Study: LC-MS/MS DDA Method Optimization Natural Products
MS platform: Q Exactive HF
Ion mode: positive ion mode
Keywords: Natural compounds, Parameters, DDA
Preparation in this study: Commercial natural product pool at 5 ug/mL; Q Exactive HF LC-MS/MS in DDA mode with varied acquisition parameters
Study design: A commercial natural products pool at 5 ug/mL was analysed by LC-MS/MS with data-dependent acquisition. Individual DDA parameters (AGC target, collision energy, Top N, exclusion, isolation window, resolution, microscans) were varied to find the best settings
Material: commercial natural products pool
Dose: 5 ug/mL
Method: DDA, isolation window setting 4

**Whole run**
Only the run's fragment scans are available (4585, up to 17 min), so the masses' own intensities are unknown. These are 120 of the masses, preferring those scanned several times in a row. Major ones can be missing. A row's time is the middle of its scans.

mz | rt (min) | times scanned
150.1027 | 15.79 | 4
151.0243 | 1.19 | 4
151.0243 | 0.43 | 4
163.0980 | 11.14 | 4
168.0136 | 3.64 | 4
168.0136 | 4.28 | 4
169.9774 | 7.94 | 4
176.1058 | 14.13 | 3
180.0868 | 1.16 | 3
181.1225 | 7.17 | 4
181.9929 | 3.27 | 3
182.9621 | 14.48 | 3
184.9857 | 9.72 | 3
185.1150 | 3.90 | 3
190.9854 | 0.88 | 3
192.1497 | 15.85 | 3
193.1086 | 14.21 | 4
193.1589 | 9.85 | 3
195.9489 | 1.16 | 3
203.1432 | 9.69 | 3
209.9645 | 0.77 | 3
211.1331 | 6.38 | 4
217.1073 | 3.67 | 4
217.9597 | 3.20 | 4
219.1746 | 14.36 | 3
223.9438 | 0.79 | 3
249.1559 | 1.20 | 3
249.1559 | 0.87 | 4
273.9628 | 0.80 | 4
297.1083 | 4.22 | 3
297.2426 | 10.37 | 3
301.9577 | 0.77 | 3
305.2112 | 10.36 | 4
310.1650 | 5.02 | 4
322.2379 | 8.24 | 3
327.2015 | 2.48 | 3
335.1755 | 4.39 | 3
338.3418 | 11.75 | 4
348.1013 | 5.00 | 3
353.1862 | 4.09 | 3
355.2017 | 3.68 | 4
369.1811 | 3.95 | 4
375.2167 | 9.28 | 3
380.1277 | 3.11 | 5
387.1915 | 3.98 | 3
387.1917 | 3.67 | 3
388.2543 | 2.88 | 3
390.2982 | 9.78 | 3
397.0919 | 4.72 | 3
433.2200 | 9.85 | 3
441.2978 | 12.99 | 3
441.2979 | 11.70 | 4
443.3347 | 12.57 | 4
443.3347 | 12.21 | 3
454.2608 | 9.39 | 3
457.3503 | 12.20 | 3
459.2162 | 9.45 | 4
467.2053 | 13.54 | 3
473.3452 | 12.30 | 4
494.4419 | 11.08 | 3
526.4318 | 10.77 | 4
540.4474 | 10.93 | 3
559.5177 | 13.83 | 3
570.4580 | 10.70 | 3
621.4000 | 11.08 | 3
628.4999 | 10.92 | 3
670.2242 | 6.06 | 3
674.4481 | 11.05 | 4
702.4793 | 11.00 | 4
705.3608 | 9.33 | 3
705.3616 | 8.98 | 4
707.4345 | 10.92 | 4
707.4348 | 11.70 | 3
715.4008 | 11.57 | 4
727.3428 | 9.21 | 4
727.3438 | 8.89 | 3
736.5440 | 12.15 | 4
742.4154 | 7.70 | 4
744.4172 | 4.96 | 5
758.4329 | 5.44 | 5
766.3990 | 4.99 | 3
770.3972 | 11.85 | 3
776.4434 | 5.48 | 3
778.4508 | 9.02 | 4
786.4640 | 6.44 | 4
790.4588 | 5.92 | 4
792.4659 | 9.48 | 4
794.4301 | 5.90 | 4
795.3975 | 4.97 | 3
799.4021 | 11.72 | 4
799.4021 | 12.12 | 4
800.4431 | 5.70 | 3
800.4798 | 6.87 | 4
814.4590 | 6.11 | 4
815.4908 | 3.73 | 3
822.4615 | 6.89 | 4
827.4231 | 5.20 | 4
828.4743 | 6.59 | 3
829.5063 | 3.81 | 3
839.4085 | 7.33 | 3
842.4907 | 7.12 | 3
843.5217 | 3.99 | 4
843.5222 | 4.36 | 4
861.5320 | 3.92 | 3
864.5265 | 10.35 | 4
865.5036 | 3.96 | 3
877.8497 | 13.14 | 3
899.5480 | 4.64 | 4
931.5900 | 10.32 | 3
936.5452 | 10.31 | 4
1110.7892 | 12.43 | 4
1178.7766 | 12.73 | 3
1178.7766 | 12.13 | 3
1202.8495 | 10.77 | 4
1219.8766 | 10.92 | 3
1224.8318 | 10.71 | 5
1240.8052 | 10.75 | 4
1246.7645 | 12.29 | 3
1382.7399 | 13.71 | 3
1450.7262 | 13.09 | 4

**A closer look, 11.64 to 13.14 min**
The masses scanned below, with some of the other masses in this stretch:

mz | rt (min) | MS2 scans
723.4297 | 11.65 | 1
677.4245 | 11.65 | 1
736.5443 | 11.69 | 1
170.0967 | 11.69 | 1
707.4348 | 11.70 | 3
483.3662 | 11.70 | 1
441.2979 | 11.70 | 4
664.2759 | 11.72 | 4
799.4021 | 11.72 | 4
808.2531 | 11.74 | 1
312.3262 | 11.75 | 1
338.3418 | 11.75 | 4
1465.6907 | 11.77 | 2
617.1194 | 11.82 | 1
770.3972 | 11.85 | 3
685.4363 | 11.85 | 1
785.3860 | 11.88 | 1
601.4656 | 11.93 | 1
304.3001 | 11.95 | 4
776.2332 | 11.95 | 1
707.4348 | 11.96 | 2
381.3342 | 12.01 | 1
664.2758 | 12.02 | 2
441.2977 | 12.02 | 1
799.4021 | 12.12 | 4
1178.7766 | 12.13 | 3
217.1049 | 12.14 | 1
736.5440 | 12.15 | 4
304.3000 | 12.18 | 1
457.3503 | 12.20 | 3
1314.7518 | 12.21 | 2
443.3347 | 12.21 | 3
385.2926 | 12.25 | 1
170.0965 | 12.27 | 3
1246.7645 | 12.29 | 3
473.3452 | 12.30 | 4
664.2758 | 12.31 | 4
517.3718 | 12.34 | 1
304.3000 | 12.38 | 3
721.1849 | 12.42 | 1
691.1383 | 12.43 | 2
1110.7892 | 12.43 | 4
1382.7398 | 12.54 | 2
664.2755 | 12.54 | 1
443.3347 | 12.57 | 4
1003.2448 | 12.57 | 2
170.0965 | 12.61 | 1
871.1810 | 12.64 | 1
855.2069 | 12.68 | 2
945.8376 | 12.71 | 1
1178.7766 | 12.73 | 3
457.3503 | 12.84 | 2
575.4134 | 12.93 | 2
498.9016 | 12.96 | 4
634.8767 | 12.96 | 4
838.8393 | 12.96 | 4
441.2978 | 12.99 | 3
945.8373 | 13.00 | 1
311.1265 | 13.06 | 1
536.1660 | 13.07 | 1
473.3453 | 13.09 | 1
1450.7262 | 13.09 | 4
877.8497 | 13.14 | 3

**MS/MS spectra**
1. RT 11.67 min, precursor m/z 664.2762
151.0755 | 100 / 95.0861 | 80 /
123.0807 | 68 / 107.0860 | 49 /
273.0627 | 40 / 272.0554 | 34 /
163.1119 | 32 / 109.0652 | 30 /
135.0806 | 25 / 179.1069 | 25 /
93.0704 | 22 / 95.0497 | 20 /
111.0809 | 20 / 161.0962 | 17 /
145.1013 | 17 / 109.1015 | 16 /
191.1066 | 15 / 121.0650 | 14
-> The ion is C36H42NO11+. (p = 0.93).
Peaks: 93.0704 = C7H9+ | 95.0497 = C6H7O+ | 95.0861 = C7H11+ | 107.0860 = C8H11+ | 109.0652 = C7H9O+ | 109.1015 = C8H13+ | 111.0809 = C7H11O+ | 121.0650 = C8H9O+ | 123.0807 = C8H11O+ | 135.0806 = C9H11O+ | 145.1013 = C11H13+ | 151.0755 = C9H11O2+ | 161.0962 = C11H13O+ | 163.1119 = C11H15O+ | 179.1069 = C11H15O2+ | 191.1066 = C12H15O2+ | 272.0554 = C14H10NO5+ | 273.0627 = C14H11NO5+•

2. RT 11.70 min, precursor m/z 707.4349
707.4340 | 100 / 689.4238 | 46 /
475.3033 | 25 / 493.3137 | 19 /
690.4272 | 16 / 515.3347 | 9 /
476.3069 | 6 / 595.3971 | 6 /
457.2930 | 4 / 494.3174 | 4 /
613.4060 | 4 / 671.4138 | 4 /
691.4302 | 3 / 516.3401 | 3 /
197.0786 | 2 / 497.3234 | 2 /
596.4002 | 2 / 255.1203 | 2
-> C37H64NaO11+; most likely C37H64O11 as [M+Na]+. No structure assigned. (p = 0.97). Likely class: Fatty Acyls.
Structure candidates for C37H64O11 [M+Na]+, most likely first: CCC1(C2CCC(CC)(C3OC(C4OC(O)(CO)C(C)CC4C)CC3C)O2)CCC2(CC(O)C(C)C(C(C)C(OC)C(C)C(=O)O)O2)O1 13% | CCC(C(=O)O)C(OC)C(C)C1OC2(CCC(C)(C3CCC(CC)(C4OC(C5OC(O)(CO)C(C)CC5C)CC4C)O3)O2)CC(O)C1C 8% | CCC1(C2OC(C3OC(O)(CO)C(C)CC3C)CC2C)CCC(C2(C)CCC3(CC(OC)C(C)C(C(C)C(OC)C(C)C(=O)O)O3)O2)O1 4% | other 75%
Peaks: 197.0786 = C8H14NaO4+ | 457.2930 = C26H42NaO5+ | 475.3033 = C26H44NaO6+ | 493.3137 = C26H46NaO7+ | 497.3234 = C29H46NaO5+ | 515.3347 = C29H48NaO6+ | 689.4238 = C37H62NaO10+ | 707.4340 = precursor

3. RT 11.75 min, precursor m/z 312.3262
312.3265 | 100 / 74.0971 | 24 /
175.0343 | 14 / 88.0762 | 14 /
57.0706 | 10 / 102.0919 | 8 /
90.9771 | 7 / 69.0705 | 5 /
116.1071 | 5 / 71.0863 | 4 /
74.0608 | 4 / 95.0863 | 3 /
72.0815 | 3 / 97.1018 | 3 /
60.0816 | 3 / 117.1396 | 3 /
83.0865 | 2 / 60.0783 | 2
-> C20H42NO+; most likely C20H41NO as [M+H]+. No structure assigned. (p = 0.94).
Peaks: 57.0706 = C4H9+ | 60.0816 = C3H10N+ | 69.0705 = C5H9+ | 71.0863 = C5H11+ | 72.0815 = C4H10N+ | 74.0608 = C3H8NO+ | 74.0971 = C4H12N+ | 83.0865 = C6H11+ | 88.0762 = C4H10NO+ | 95.0863 = C7H11+ | 97.1018 = C7H13+ | 102.0919 = C5H12NO+ | 116.1071 = C6H14NO+ | 312.3265 = precursor

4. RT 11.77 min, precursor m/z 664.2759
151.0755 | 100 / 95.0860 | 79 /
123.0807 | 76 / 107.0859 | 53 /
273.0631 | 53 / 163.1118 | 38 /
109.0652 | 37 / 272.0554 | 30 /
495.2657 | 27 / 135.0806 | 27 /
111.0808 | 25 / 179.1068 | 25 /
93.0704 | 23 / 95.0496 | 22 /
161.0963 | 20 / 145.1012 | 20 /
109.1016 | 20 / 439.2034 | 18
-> The ion is C36H42NO11+. (p = 0.93).
Peaks: 93.0704 = C7H9+ | 95.0496 = C6H7O+ | 95.0860 = C7H11+ | 107.0859 = C8H11+ | 109.0652 = C7H9O+ | 109.1016 = C8H13+ | 111.0808 = C7H11O+ | 123.0807 = C8H11O+ | 135.0806 = C9H11O+ | 145.1012 = C11H13+ | 151.0755 = C9H11O2+ | 161.0963 = C11H13O+ | 163.1118 = C11H15O+ | 179.1068 = C11H15O2+ | 272.0554 = C14H10NO5+ | 273.0631 = C14H11NO5+•

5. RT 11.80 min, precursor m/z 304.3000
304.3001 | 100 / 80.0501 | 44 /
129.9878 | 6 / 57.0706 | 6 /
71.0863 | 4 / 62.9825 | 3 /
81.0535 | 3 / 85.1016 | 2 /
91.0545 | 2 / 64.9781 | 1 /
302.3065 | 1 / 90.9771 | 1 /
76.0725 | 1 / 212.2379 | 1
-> Cetylpyridinium, CCCCCCCCCCCCCCCC[n+]1ccccc1 or a close isomer (C21H38N, [M]+). (p = 0.93).
Peaks: 57.0706 = C4H9+ | 71.0863 = C5H11+ | 80.0501 = C5H6N+ | 85.1016 = C6H13+ | 91.0545 = C7H7+ | 304.3001 = precursor

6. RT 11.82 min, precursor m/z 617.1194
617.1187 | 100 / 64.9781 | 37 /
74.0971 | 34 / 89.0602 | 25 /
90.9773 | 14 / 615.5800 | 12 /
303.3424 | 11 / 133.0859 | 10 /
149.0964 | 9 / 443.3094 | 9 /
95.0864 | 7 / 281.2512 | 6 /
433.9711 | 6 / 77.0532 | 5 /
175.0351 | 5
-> By mass alone: 149.0964 C10H13O+, 133.0859 C6H13O3+, 89.0602 C4H9O2+. Often a marker: 133.0859 (polyethylene glycol unit), 89.0602 (polyethylene glycol unit); isomers are possible.

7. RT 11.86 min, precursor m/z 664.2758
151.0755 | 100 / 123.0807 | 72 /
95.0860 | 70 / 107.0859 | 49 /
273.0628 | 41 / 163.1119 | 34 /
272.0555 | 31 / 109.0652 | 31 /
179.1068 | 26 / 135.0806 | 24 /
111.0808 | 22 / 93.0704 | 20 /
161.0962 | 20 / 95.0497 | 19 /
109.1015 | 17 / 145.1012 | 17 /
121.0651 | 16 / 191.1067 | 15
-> The ion is C36H42NO11+. (p = 0.93).
Peaks: 93.0704 = C7H9+ | 95.0497 = C6H7O+ | 95.0860 = C7H11+ | 107.0859 = C8H11+ | 109.0652 = C7H9O+ | 109.1015 = C8H13+ | 111.0808 = C7H11O+ | 121.0651 = C8H9O+ | 123.0807 = C8H11O+ | 135.0806 = C9H11O+ | 145.1012 = C11H13+ | 151.0755 = C9H11O2+ | 161.0962 = C11H13O+ | 163.1119 = C11H15O+ | 179.1068 = C11H15O2+ | 191.1067 = C12H15O2+ | 272.0555 = C14H10NO5+ | 273.0628 = C14H11NO5+•

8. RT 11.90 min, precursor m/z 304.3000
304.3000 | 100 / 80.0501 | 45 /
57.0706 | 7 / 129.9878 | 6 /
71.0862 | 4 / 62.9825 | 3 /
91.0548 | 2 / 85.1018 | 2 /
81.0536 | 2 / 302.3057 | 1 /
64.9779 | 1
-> Cetylpyridinium, CCCCCCCCCCCCCCCC[n+]1ccccc1 or a close isomer (C21H38N, [M]+). (p = 0.92).
Peaks: 57.0706 = C4H9+ | 71.0862 = C5H11+ | 80.0501 = C5H6N+ | 85.1018 = C6H13+ | 91.0548 = C7H7+ | 304.3000 = precursor

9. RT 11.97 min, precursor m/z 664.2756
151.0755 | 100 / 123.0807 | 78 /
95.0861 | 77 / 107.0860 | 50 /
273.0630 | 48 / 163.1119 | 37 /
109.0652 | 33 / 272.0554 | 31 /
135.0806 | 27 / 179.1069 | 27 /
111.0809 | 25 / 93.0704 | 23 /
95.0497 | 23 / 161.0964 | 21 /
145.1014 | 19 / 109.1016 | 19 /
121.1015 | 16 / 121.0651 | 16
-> The ion is C36H42NO11+. (p = 0.93).
Peaks: 93.0704 = C7H9+ | 95.0497 = C6H7O+ | 95.0861 = C7H11+ | 107.0860 = C8H11+ | 109.0652 = C7H9O+ | 109.1016 = C8H13+ | 111.0809 = C7H11O+ | 121.0651 = C8H9O+ | 121.1015 = C9H13+ | 123.0807 = C8H11O+ | 135.0806 = C9H11O+ | 145.1014 = C11H13+ | 151.0755 = C9H11O2+ | 161.0964 = C11H13O+ | 163.1119 = C11H15O+ | 179.1069 = C11H15O2+ | 272.0554 = C14H10NO5+ | 273.0630 = C14H11NO5+•

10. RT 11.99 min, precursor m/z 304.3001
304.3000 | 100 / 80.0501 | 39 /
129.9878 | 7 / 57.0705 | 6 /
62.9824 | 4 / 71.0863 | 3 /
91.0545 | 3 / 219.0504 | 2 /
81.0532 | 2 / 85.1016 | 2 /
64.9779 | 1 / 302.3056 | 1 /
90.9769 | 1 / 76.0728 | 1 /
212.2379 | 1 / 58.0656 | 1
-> Cetylpyridinium, CCCCCCCCCCCCCCCC[n+]1ccccc1 or a close isomer (C21H38N, [M]+). (p = 0.92).
Peaks: 57.0705 = C4H9+ | 71.0863 = C5H11+ | 80.0501 = C5H6N+ | 85.1016 = C6H13+ | 91.0545 = C7H7+ | 304.3000 = precursor

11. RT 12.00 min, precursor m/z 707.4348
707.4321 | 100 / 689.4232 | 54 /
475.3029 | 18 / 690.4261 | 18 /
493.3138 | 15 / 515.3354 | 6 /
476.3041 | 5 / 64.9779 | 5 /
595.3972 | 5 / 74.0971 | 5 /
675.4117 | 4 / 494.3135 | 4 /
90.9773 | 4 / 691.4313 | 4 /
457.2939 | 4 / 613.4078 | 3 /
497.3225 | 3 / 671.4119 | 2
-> C37H64NaO11+; most likely C37H64O11 as [M+Na]+. No structure assigned. (p = 0.96).
Peaks: 457.2939 = C26H42NaO5+ | 475.3029 = C26H44NaO6+ | 493.3138 = C26H46NaO7+ | 515.3354 = C29H48NaO6+ | 613.4078 = C35H58NaO7+ | 689.4232 = C37H62NaO10+ | 707.4321 = precursor

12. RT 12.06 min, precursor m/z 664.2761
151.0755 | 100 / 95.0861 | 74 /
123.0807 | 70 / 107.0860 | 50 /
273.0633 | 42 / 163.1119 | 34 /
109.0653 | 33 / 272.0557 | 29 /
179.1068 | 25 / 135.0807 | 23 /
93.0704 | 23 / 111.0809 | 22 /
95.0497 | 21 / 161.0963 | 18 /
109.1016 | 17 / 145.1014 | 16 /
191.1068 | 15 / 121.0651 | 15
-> The ion is C36H42NO11+. (p = 0.93).
Peaks: 93.0704 = C7H9+ | 95.0497 = C6H7O+ | 95.0861 = C7H11+ | 107.0860 = C8H11+ | 109.0653 = C7H9O+ | 109.1016 = C8H13+ | 111.0809 = C7H11O+ | 121.0651 = C8H9O+ | 123.0807 = C8H11O+ | 135.0807 = C9H11O+ | 145.1014 = C11H13+ | 151.0755 = C9H11O2+ | 161.0963 = C11H13O+ | 163.1119 = C11H15O+ | 179.1068 = C11H15O2+ | 191.1068 = C12H15O2+ | 272.0557 = C14H10NO5+ | 273.0633 = C14H11NO5+•

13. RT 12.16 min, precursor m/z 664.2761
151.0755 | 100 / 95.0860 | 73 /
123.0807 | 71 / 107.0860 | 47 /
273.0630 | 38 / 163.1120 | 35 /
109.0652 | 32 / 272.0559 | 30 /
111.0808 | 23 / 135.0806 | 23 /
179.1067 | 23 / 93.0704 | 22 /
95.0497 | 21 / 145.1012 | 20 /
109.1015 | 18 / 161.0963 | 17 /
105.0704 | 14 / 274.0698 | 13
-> The ion is C36H42NO11+. (p = 0.93).
Peaks: 93.0704 = C7H9+ | 95.0497 = C6H7O+ | 95.0860 = C7H11+ | 105.0704 = C8H9+ | 107.0860 = C8H11+ | 109.0652 = C7H9O+ | 109.1015 = C8H13+ | 111.0808 = C7H11O+ | 123.0807 = C8H11O+ | 135.0806 = C9H11O+ | 145.1012 = C11H13+ | 151.0755 = C9H11O2+ | 161.0963 = C11H13O+ | 163.1120 = C11H15O+ | 179.1067 = C11H15O2+ | 272.0559 = C14H10NO5+ | 273.0630 = C14H11NO5+•

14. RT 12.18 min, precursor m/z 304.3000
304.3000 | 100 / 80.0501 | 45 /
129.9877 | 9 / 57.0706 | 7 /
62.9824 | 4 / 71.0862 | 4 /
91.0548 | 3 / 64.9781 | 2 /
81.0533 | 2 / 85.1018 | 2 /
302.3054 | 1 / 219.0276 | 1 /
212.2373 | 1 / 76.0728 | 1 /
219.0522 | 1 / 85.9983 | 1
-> Cetylpyridinium, CCCCCCCCCCCCCCCC[n+]1ccccc1 or a close isomer (C21H38N, [M]+). (p = 0.92).
Peaks: 57.0706 = C4H9+ | 71.0862 = C5H11+ | 80.0501 = C5H6N+ | 91.0548 = C7H7+ | 304.3000 = precursor

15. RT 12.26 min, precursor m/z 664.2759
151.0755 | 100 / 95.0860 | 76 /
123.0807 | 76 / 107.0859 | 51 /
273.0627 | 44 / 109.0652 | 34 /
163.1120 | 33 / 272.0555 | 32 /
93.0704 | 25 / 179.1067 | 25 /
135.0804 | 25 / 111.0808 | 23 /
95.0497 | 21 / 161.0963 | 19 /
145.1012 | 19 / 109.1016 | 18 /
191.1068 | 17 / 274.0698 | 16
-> The ion is C36H42NO11+. (p = 0.93).
Peaks: 93.0704 = C7H9+ | 95.0497 = C6H7O+ | 95.0860 = C7H11+ | 107.0859 = C8H11+ | 109.0652 = C7H9O+ | 109.1016 = C8H13+ | 111.0808 = C7H11O+ | 123.0807 = C8H11O+ | 135.0804 = C9H11O+ | 145.1012 = C11H13+ | 151.0755 = C9H11O2+ | 161.0963 = C11H13O+ | 163.1120 = C11H15O+ | 179.1067 = C11H15O2+ | 191.1068 = C12H15O2+ | 272.0555 = C14H10NO5+ | 273.0627 = C14H11NO5+•

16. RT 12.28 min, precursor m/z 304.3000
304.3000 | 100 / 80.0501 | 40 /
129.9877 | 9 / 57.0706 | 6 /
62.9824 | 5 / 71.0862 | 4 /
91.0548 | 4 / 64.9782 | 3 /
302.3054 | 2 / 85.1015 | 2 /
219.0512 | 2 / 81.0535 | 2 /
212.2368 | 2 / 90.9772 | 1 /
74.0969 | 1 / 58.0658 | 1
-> Cetylpyridinium, CCCCCCCCCCCCCCCC[n+]1ccccc1 or a close isomer (C21H38N, [M]+). (p = 0.92). Likely class: Pyridines and derivatives.
Peaks: 57.0706 = C4H9+ | 71.0862 = C5H11+ | 80.0501 = C5H6N+ | 85.1015 = C6H13+ | 91.0548 = C7H7+ | 304.3000 = precursor

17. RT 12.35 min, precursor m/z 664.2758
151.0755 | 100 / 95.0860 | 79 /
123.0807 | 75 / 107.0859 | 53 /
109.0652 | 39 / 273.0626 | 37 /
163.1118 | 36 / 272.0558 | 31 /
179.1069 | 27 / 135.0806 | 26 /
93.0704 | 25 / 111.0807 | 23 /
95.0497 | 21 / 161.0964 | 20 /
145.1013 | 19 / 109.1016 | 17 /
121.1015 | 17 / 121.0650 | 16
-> The ion is C36H42NO11+. (p = 0.93).
Peaks: 93.0704 = C7H9+ | 95.0497 = C6H7O+ | 95.0860 = C7H11+ | 107.0859 = C8H11+ | 109.0652 = C7H9O+ | 109.1016 = C8H13+ | 111.0807 = C7H11O+ | 121.0650 = C8H9O+ | 121.1015 = C9H13+ | 123.0807 = C8H11O+ | 135.0806 = C9H11O+ | 145.1013 = C11H13+ | 151.0755 = C9H11O2+ | 161.0964 = C11H13O+ | 163.1118 = C11H15O+ | 179.1069 = C11H15O2+ | 272.0558 = C14H10NO5+

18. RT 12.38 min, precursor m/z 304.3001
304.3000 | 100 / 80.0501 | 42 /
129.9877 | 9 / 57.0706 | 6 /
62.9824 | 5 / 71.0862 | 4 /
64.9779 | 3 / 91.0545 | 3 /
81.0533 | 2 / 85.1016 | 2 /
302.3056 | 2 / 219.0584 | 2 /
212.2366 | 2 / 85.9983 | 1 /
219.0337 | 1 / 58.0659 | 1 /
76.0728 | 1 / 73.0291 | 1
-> Cetylpyridinium, CCCCCCCCCCCCCCCC[n+]1ccccc1 or a close isomer (C21H38N, [M]+). (p = 0.91). Likely class: Pyridines and derivatives.
Peaks: 57.0706 = C4H9+ | 71.0862 = C5H11+ | 80.0501 = C5H6N+ | 85.1016 = C6H13+ | 91.0545 = C7H7+ | 304.3000 = precursor

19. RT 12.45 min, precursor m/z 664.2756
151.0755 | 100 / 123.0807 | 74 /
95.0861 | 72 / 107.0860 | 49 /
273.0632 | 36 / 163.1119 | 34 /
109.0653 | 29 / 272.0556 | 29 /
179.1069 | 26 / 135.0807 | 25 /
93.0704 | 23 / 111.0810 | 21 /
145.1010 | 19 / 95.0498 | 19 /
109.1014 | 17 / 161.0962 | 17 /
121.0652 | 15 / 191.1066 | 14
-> The ion is C36H42NO11+. (p = 0.93).
Peaks: 93.0704 = C7H9+ | 95.0498 = C6H7O+ | 95.0861 = C7H11+ | 107.0860 = C8H11+ | 109.0653 = C7H9O+ | 109.1014 = C8H13+ | 111.0810 = C7H11O+ | 121.0652 = C8H9O+ | 123.0807 = C8H11O+ | 135.0807 = C9H11O+ | 145.1010 = C11H13+ | 151.0755 = C9H11O2+ | 161.0962 = C11H13O+ | 163.1119 = C11H15O+ | 179.1069 = C11H15O2+ | 191.1066 = C12H15O2+ | 272.0556 = C14H10NO5+ | 273.0632 = C14H11NO5+•

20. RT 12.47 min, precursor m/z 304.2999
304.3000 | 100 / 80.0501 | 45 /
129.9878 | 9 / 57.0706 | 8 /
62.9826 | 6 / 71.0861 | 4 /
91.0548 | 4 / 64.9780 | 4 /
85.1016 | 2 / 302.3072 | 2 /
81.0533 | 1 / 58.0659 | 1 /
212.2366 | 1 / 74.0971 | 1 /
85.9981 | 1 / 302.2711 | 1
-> Cetylpyridinium, CCCCCCCCCCCCCCCC[n+]1ccccc1 or a close isomer (C21H38N, [M]+). (p = 0.92).
Peaks: 57.0706 = C4H9+ | 71.0861 = C5H11+ | 80.0501 = C5H6N+ | 85.1016 = C6H13+ | 91.0548 = C7H7+ | 304.3000 = precursor

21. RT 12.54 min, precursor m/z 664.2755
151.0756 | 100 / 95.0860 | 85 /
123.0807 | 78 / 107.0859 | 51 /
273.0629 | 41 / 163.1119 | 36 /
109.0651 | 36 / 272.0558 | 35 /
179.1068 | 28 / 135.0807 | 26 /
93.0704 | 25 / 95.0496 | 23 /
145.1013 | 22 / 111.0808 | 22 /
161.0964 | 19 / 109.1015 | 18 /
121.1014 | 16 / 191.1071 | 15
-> The ion is C36H42NO11+. (p = 0.93).
Peaks: 93.0704 = C7H9+ | 95.0496 = C6H7O+ | 95.0860 = C7H11+ | 107.0859 = C8H11+ | 109.0651 = C7H9O+ | 109.1015 = C8H13+ | 111.0808 = C7H11O+ | 121.1014 = C9H13+ | 123.0807 = C8H11O+ | 135.0807 = C9H11O+ | 145.1013 = C11H13+ | 151.0756 = C9H11O2+ | 161.0964 = C11H13O+ | 163.1119 = C11H15O+ | 179.1068 = C11H15O2+ | 191.1071 = C12H15O2+ | 272.0558 = C14H10NO5+ | 273.0629 = C14H11NO5+•

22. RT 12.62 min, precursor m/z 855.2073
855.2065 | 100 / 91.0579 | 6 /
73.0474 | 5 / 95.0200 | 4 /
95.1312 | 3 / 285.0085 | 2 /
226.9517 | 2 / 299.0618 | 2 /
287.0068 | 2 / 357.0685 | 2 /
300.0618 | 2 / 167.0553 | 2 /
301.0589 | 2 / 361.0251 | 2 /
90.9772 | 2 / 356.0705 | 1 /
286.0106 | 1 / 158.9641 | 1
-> No confident match or formula.

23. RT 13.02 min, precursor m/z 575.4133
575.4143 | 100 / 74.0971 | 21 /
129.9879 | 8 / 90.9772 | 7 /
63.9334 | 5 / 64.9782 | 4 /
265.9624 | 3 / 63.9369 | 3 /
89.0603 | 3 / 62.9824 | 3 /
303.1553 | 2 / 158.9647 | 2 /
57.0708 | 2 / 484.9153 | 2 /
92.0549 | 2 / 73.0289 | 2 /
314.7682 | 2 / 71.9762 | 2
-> By mass alone: 89.0603 C4H9O2+, 73.0289 C3H5O2+.

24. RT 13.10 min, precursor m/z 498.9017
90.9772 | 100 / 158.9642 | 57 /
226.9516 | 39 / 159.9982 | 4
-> Likely salt cluster ion. (p = 0.96)

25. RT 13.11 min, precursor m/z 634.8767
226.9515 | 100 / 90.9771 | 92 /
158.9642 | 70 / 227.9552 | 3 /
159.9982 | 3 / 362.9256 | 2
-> Likely salt cluster ion. (p = 0.80)

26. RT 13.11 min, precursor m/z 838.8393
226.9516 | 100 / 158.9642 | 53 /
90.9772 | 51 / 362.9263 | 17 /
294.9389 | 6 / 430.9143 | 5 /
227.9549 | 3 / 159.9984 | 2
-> Likely salt cluster ion. This scan alone may not settle the call. (p = 0.88)

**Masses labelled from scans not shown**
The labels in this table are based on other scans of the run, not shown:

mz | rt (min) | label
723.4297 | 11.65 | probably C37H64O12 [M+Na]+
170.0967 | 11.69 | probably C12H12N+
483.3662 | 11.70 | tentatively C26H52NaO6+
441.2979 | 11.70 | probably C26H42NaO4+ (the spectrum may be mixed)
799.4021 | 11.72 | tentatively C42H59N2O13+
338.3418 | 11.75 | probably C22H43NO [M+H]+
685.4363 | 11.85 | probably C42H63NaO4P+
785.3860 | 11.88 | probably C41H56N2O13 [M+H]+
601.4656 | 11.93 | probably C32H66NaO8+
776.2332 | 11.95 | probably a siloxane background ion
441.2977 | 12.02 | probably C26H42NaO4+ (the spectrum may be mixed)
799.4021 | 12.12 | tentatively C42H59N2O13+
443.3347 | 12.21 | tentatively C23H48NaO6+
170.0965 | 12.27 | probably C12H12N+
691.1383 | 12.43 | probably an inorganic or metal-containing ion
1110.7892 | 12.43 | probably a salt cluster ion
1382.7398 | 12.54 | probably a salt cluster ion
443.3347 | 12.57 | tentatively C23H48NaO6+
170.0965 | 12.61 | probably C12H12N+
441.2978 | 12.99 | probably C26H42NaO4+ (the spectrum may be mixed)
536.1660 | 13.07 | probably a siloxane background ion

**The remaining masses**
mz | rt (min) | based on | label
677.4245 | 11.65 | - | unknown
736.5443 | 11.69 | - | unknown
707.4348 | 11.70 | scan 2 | probably C37H64O11 [M+Na]+
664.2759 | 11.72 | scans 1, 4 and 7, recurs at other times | C36H42NO11+ (perhaps background, or a peak's tail)
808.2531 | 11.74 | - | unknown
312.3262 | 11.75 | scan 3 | probably C20H41NO [M+H]+
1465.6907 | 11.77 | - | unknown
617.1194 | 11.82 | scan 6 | unknown
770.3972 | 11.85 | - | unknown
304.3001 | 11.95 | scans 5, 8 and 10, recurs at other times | Cetylpyridinium or an isomer, C21H38N [M]+, usually a lab contaminant (perhaps background, or a peak's tail)
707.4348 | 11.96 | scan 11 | probably C37H64O11 [M+Na]+
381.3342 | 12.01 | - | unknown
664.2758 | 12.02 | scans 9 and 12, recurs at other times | C36H42NO11+ (perhaps background, or a peak's tail)
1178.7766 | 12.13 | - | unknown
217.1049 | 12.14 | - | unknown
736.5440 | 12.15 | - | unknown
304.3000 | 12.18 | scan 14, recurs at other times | Cetylpyridinium or an isomer, C21H38N [M]+, usually a lab contaminant (perhaps background, or a peak's tail)
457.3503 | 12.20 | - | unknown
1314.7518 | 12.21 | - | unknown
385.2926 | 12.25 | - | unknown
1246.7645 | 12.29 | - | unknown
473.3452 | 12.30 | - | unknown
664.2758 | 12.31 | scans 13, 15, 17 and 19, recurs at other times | C36H42NO11+ (perhaps background, or a peak's tail)
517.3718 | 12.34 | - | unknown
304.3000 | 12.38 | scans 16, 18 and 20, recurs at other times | Cetylpyridinium or an isomer, C21H38N [M]+, usually a lab contaminant (perhaps background, or a peak's tail)
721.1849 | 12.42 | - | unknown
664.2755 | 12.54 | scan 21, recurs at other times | C36H42NO11+ (perhaps background, or a peak's tail)
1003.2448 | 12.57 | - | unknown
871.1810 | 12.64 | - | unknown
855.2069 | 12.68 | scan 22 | unknown
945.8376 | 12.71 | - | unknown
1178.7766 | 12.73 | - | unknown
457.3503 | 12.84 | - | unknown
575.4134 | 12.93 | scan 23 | unknown
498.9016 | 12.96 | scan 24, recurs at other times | probably a salt cluster ion (perhaps background, or a peak's tail)
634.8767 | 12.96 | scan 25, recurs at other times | probably a salt cluster ion (perhaps background, or a peak's tail)
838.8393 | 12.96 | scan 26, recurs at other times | probably a salt cluster ion (perhaps background, or a peak's tail)
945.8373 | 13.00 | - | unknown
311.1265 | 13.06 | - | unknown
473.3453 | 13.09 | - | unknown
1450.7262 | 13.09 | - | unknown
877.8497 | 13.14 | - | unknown